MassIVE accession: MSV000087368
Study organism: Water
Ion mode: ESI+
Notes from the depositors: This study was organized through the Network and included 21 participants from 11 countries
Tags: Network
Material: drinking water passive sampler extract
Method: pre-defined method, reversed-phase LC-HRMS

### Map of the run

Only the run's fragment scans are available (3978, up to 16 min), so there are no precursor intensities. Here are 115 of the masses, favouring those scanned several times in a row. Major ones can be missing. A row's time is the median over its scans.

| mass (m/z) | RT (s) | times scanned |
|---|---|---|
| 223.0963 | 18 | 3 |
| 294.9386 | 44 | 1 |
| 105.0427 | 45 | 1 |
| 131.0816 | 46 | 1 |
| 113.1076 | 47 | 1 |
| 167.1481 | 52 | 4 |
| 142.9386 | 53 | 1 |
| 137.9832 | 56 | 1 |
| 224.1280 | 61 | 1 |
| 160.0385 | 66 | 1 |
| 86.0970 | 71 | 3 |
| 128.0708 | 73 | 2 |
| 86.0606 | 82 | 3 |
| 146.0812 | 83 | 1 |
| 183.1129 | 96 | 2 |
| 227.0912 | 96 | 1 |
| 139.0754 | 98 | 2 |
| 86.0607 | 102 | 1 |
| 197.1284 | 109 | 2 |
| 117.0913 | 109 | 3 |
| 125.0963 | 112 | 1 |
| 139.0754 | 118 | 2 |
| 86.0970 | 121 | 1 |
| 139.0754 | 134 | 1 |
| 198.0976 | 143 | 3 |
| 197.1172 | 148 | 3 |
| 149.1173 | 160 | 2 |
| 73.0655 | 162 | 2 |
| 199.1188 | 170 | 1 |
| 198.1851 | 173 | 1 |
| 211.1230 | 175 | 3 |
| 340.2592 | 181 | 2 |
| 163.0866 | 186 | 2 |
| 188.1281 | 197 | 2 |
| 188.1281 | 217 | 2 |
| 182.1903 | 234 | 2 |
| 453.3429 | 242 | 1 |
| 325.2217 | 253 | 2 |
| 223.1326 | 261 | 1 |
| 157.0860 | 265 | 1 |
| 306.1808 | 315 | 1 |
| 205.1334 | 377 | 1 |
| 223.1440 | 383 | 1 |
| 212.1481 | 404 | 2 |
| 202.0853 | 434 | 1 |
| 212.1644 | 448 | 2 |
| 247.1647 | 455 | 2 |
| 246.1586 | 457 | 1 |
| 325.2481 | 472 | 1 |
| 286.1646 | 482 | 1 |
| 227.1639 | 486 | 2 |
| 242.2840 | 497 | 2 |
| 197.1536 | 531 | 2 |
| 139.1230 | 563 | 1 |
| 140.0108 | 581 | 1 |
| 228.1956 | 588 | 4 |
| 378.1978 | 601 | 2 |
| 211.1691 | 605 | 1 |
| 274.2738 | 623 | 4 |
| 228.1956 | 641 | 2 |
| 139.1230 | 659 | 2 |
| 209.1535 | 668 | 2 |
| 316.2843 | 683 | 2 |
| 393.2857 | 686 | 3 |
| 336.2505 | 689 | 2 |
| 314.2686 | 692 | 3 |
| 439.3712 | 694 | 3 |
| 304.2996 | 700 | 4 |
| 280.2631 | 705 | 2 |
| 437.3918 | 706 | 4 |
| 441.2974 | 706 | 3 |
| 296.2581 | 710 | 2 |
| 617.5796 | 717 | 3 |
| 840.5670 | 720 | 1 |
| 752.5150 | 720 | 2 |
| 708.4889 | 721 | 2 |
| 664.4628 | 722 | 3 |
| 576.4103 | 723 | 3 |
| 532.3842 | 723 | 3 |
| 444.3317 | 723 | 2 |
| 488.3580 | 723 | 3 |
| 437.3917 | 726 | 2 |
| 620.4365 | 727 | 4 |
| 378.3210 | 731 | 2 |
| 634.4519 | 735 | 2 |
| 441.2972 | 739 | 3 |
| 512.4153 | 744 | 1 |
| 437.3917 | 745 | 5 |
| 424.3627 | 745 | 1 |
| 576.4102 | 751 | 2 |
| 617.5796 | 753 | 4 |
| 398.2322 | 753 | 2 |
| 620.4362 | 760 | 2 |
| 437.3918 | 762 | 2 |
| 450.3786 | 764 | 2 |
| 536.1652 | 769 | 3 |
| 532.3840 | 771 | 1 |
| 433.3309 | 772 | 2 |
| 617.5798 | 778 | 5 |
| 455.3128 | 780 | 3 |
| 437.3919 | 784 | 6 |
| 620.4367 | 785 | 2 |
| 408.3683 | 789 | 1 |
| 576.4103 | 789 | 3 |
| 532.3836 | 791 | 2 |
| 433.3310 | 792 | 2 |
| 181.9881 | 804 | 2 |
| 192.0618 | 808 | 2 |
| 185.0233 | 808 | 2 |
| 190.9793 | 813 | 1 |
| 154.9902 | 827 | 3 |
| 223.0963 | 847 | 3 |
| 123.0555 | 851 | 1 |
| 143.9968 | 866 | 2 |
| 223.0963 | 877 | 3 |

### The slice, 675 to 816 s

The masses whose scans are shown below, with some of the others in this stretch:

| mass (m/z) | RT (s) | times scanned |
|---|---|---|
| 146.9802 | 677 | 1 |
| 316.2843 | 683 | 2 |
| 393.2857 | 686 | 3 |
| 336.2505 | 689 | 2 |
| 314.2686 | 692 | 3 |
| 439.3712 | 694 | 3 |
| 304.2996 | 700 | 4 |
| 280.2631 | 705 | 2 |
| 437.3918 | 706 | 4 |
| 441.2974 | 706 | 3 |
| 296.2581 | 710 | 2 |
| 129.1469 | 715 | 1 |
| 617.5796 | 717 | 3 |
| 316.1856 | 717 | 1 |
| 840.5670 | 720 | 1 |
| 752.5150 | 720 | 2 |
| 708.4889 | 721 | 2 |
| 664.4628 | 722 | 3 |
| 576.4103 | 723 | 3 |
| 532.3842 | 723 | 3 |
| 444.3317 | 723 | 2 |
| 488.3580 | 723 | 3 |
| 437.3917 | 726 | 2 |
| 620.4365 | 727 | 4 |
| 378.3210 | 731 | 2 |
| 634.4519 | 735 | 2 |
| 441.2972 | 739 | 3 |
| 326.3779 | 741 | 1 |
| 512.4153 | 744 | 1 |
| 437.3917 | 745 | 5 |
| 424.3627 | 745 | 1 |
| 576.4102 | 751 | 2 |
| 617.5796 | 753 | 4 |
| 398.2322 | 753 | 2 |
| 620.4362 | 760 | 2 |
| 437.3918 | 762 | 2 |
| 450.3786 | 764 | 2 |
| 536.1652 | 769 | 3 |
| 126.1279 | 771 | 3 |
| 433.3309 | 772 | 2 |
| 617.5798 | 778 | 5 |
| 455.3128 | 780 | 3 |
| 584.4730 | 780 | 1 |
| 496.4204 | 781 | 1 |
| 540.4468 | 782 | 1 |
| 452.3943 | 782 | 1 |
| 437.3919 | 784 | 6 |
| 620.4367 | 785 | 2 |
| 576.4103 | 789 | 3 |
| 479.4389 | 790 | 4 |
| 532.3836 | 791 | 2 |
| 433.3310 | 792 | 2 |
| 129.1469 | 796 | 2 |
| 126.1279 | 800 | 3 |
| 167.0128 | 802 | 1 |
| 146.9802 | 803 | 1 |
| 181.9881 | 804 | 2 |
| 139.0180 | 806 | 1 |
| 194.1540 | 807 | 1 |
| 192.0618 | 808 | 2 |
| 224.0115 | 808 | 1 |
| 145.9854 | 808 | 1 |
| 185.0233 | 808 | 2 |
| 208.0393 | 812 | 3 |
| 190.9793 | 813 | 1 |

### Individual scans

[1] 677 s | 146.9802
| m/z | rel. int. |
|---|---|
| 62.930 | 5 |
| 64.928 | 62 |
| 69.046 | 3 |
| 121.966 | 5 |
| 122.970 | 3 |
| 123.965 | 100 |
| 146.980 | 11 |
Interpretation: Reads as inorganic or metal-containing ion.

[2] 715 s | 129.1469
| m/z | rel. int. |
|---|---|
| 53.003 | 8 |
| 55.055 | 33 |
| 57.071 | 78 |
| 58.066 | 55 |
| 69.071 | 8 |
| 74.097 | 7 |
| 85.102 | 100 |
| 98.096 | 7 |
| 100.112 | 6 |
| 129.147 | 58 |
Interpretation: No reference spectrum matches. No confident formula.

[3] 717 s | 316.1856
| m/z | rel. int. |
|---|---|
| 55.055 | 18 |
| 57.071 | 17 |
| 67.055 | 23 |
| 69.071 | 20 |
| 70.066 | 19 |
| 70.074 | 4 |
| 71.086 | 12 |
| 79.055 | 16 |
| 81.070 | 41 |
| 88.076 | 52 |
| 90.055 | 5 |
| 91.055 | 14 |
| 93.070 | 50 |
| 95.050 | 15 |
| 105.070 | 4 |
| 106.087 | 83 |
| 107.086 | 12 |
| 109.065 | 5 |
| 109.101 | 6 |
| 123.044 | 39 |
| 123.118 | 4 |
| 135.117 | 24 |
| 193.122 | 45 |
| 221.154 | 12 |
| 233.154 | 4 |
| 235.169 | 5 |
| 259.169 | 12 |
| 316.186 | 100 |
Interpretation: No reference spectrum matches. No confident formula. Fragments with one fitting formula: 135.117 C10H15+, 123.118 C9H15+, 123.044 C7H7O2+, 109.101 C8H13+, 109.065 C7H9O+, 107.086 C8H11+, 106.087 C4H12NO2+, 95.050 C6H7O+, 93.070 C7H9+, 91.055 C7H7+, 90.055 C3H8NO2+, 88.076 C4H10NO+, 81.070 C6H9+, 79.055 C6H7+. Possible markers: 91.055 (benzyl or tropylium).

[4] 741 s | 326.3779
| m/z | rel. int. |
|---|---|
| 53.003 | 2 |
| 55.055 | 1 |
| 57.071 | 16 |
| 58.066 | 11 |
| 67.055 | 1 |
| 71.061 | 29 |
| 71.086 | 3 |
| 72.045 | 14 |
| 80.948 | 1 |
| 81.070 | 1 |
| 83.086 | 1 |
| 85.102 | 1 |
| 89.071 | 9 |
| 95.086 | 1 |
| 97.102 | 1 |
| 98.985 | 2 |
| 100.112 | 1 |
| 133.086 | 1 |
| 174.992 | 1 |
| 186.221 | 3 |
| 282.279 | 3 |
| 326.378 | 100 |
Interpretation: Ion formula C22H48N+; adduct and structure open. A better scan would help confirm this.

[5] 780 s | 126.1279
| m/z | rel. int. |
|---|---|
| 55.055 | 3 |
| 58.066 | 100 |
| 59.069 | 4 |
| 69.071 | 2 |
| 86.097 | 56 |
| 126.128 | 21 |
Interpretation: Tentative composition C8H16N+.
Peak assignments: 58.066 C3H8N+ (loss of C5H8) | 86.097 C5H12N+ (loss of C3H4) | 126.128 precursor

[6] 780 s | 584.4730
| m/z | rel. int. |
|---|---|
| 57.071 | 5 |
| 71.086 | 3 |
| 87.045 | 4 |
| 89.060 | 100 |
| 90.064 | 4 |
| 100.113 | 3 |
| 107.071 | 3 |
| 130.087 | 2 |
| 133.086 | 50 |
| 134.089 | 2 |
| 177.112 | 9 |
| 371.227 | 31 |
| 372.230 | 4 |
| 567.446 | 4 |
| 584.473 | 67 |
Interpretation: [M+NH4]+ of C30H62O9; a weak lead is CCCCCCCCCCCCCCOCCOCCOCCOCCOCCOCCOCCOCCO or something close to it. Class: Organooxygen compounds.
Peak assignments: 57.071 C4H9+ | 89.060 C4H9O2+ | 133.086 C6H13O3+ | 177.112 C8H17O4+ | 371.227 C16H35O9+ | 584.473 precursor

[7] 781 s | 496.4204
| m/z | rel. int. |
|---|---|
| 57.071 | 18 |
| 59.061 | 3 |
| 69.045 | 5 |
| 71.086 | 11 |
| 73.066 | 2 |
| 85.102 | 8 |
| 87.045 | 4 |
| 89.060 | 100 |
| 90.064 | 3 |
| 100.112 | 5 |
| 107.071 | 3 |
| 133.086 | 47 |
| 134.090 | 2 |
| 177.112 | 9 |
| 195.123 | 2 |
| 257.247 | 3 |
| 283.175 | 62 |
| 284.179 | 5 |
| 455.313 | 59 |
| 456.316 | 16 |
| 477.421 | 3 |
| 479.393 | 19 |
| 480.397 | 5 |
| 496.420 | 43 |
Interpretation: [M+NH4]+ of C26H54O7; a weak lead is 3,6,9,12,15,18-Hexaoxadotriacontan-1-ol, CCCCCCCCCCCCCCOCCOCCOCCOCCOCCOCCO or something close to it. Class: Organooxygen compounds.
Peak assignments: 57.071 C4H9+ | 71.086 C5H11+ | 85.102 C6H13+ | 283.175 C12H27O7+ | 496.420 precursor

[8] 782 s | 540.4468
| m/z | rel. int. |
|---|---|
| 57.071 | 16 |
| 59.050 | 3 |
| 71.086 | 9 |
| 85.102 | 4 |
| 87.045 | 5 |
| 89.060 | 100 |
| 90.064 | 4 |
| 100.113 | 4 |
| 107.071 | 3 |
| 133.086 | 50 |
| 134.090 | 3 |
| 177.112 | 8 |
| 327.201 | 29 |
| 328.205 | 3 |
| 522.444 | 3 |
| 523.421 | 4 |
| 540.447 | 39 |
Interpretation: [M+NH4]+ of C28H58O8; a weak lead is CCCCCCCCCCCCCCOCCOCCOCCOCCOCCOCCOCCO or something close to it. Class: Organooxygen compounds.
Peak assignments: 57.071 C4H9+ | 71.086 C5H11+ | 85.102 C6H13+ | 87.045 C4H7O2+ | 523.421 C28H59O8+ (loss of NH3) | 540.447 precursor

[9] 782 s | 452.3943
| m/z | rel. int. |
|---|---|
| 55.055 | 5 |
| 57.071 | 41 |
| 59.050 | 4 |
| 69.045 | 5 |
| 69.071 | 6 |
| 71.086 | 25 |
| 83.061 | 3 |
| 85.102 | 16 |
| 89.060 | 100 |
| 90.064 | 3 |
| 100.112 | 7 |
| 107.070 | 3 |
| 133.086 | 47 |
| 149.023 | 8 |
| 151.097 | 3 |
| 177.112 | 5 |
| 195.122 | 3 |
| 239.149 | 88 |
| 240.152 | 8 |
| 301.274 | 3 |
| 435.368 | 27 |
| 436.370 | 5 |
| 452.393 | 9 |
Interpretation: Likely CCCCCCCCCCCCCCOCCOCCOCCOCCOCCO or a close isomer (C24H50O6, [M+NH4]+). Class: Organooxygen compounds.
Peak assignments: 55.055 C4H7+ | 57.071 C4H9+ | 59.050 C3H7O+ | 69.071 C5H9+ | 71.086 C5H11+ | 85.102 C6H13+ | 239.149 C10H23O6+ | 435.368 C24H51O6+ (loss of NH3) | 452.393 precursor

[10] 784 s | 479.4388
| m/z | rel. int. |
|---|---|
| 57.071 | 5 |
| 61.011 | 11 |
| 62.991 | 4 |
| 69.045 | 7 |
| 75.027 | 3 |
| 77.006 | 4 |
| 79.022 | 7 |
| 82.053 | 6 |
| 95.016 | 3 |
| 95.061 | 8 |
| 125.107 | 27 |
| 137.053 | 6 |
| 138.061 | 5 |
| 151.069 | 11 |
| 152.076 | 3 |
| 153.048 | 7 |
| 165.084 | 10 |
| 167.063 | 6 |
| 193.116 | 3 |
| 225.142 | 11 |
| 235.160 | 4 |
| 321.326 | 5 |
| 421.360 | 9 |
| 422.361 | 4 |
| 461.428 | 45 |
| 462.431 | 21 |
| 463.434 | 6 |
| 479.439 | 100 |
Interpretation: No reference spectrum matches. No confident formula. Fragments with one fitting formula: 125.107 C7H13N2+, 95.061 C5H7N2+.

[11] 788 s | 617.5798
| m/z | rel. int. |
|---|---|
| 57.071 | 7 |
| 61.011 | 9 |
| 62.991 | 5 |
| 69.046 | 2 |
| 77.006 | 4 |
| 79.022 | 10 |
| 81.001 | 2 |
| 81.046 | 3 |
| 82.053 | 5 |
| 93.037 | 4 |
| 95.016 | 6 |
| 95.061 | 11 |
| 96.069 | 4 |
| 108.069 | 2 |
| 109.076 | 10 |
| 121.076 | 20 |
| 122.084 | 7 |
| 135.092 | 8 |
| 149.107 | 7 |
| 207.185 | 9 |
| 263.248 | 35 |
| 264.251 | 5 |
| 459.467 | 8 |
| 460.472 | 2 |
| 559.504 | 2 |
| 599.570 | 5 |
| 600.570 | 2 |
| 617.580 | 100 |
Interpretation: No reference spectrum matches. No confident formula. Losses from the precursor: H2O to 599.570. Fragments with one fitting formula: 149.107 C9H13N2+, 135.092 C8H11N2+, 121.076 C7H9N2+, 109.076 C6H9N2+, 95.061 C5H7N2+.

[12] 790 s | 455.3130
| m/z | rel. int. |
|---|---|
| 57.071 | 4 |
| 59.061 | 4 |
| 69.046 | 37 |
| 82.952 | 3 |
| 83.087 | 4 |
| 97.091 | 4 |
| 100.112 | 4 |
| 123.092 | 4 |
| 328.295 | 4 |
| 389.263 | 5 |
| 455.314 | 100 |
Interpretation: Ion formula C27H44NaO4+; adduct and structure open. This ion alone may not settle the call.

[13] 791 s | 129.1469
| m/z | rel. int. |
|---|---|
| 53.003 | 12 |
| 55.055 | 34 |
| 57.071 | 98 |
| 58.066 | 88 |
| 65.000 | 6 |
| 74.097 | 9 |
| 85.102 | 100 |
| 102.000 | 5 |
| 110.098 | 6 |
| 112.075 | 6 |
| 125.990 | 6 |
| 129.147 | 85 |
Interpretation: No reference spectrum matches. No confident formula.

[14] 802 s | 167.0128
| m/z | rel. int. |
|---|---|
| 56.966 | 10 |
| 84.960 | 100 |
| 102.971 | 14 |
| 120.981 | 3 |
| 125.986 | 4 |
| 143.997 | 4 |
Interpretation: Reads as inorganic or metal-containing ion.

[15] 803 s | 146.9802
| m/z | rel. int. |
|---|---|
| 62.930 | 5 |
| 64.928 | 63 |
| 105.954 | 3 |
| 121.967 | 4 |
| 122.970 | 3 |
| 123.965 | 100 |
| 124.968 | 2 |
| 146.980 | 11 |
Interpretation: Reads as inorganic or metal-containing ion.

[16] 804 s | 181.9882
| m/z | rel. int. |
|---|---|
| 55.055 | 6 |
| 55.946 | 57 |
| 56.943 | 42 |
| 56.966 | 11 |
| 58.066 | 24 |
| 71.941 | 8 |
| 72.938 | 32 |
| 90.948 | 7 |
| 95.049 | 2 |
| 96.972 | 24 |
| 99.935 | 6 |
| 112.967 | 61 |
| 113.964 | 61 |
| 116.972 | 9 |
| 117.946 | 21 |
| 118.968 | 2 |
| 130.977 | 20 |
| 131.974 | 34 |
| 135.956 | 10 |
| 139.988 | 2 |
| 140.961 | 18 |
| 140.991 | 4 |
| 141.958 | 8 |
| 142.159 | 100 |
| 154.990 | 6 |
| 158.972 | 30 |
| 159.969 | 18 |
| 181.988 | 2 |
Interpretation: Reads as inorganic or metal-containing ion.

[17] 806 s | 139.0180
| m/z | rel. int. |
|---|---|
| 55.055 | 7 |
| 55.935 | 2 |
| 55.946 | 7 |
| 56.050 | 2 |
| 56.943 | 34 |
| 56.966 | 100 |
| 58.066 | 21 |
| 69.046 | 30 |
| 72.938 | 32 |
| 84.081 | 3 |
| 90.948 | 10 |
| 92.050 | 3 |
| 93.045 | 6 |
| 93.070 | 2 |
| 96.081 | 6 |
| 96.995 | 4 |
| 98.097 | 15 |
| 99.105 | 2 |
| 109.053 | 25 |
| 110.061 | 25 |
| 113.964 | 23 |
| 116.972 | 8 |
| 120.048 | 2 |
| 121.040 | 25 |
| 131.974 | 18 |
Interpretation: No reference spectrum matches. No confident formula.

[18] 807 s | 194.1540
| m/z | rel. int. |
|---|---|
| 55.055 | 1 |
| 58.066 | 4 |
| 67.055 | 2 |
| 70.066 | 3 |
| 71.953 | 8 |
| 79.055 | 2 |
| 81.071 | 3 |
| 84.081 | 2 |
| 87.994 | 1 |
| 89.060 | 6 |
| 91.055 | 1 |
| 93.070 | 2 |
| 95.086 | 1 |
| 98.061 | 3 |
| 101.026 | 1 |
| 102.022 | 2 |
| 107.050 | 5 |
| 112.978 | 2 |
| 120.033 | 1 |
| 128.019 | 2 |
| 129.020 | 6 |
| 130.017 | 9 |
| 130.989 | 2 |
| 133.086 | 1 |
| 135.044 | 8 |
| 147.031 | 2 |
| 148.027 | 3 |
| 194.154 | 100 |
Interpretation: Tentative composition C12H20NO+. This spectrum alone may not be enough to confirm it.

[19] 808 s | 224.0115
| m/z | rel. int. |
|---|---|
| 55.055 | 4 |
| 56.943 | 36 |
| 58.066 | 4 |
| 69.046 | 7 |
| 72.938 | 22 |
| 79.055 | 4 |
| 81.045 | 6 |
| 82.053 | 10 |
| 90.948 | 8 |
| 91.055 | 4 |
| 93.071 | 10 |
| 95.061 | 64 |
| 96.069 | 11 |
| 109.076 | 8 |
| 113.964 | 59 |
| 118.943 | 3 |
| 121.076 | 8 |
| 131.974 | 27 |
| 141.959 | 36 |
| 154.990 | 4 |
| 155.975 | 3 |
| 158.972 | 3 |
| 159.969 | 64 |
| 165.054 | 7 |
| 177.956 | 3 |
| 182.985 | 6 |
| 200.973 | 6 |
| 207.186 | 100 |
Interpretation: Probably not a sample metabolite as such: iron adduct ion, FeC7H10N3O2+.

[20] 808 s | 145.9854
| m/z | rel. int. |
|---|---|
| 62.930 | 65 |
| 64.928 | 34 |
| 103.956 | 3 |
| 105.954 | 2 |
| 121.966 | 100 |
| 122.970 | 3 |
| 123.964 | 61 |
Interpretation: Reads as inorganic or metal-containing ion.

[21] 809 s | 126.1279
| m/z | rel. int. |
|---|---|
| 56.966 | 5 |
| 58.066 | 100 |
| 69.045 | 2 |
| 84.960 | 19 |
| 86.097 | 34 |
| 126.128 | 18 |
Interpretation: Tentative composition C8H16N+.
Peak assignments: 58.066 C3H8N+ (loss of C5H8) | 86.097 C5H12N+ (loss of C3H4) | 126.128 precursor

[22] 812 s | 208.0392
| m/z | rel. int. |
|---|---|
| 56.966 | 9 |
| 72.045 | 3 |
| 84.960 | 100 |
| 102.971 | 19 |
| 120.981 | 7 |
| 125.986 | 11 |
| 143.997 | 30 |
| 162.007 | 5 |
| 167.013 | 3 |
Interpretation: Reads as inorganic or metal-containing ion.

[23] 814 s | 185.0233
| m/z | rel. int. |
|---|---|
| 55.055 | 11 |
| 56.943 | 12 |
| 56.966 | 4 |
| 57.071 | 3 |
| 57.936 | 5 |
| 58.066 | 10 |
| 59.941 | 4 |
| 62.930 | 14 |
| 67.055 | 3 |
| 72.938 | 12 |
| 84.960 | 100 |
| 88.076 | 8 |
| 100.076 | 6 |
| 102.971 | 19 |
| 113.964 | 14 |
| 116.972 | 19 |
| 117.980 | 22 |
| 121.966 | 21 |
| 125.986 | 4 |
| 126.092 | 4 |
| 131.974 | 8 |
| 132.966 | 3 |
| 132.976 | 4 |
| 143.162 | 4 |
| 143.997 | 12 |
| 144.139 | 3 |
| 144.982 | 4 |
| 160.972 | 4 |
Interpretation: Reads as inorganic or metal-containing ion. A better scan would help confirm this.

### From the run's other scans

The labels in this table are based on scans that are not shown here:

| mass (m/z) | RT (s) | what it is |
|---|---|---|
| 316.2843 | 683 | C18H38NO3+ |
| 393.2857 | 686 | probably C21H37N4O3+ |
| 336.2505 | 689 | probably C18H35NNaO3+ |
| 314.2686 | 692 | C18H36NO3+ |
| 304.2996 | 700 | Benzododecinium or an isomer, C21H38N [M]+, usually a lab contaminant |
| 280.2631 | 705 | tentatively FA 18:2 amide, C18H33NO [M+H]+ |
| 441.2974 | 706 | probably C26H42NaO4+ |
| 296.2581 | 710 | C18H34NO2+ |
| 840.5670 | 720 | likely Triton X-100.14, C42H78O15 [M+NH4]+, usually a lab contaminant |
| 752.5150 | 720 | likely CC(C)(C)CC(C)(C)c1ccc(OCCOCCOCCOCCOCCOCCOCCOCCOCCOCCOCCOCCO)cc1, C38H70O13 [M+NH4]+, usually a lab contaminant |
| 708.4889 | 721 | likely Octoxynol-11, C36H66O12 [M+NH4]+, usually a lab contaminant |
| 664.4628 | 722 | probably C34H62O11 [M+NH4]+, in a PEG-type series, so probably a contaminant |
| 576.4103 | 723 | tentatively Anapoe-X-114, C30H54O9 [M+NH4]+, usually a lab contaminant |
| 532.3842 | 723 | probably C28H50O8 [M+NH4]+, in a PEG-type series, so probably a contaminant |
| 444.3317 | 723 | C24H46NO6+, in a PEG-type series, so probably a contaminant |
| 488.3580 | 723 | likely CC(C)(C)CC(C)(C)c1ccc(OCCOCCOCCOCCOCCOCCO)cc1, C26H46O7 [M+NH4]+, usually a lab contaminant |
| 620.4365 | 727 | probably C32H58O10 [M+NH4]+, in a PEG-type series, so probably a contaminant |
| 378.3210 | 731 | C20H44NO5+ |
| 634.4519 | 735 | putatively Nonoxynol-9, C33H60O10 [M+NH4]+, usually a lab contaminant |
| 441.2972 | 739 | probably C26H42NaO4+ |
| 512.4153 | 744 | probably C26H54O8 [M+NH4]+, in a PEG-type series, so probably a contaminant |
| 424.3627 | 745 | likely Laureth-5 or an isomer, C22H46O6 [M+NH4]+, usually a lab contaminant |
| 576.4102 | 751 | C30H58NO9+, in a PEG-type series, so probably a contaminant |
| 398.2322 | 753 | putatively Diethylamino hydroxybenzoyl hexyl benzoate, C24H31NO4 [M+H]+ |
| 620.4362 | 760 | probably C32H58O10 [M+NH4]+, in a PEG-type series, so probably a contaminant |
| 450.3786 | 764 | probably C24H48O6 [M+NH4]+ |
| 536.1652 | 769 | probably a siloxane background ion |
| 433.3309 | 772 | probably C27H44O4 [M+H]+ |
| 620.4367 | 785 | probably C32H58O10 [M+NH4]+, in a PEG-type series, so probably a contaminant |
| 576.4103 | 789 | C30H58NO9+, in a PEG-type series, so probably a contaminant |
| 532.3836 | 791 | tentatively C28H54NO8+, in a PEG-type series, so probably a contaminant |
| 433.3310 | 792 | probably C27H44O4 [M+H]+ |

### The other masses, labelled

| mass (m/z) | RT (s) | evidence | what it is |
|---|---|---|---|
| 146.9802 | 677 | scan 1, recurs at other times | probably an inorganic or metal-containing ion (perhaps background, or a peak's tail) |
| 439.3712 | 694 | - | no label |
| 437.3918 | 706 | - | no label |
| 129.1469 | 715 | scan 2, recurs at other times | no label (perhaps background, or a peak's tail) |
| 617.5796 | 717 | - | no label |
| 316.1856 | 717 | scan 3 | no label |
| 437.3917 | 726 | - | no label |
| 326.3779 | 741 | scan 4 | probably C22H48N+ |
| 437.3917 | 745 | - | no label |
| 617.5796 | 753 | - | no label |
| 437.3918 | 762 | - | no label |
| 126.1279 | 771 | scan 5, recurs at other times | tentatively C8H16N+ (perhaps background, or a peak's tail) |
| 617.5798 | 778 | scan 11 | no label |
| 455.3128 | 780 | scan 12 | probably C27H44NaO4+ |
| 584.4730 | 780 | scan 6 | tentatively CCCCCCCCCCCCCCOCCOCCOCCOCCOCCOCCOCCOCCO or an isomer, C30H62O9 [M+NH4]+, usually a lab contaminant |
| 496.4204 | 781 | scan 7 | tentatively 3,6,9,12,15,18-Hexaoxadotriacontan-1-ol or an isomer, C26H54O7 [M+NH4]+, usually a lab contaminant |
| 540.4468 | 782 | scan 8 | tentatively CCCCCCCCCCCCCCOCCOCCOCCOCCOCCOCCOCCO or an isomer, C28H58O8 [M+NH4]+, usually a lab contaminant |
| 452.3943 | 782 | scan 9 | likely CCCCCCCCCCCCCCOCCOCCOCCOCCOCCO or an isomer, C24H50O6 [M+NH4]+, usually a lab contaminant |
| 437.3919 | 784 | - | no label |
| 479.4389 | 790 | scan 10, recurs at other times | no label (perhaps background, or a peak's tail) |
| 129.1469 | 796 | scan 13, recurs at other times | no label (perhaps background, or a peak's tail) |
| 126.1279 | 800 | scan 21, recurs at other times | tentatively C8H16N+ (perhaps background, or a peak's tail) |
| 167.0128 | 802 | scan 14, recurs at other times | probably an inorganic or metal-containing ion (perhaps background, or a peak's tail) |
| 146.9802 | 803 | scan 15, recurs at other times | probably an inorganic or metal-containing ion (perhaps background, or a peak's tail) |
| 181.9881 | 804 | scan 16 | probably an inorganic or metal-containing ion |
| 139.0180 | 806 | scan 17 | no label |
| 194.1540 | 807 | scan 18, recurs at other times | tentatively C12H20NO+ (perhaps background, or a peak's tail) |
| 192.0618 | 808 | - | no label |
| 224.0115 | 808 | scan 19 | probably an iron adduct ion |
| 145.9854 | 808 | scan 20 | probably an inorganic or metal-containing ion |
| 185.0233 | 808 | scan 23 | probably an inorganic or metal-containing ion |
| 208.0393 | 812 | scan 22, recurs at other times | probably an inorganic or metal-containing ion (perhaps background, or a peak's tail) |
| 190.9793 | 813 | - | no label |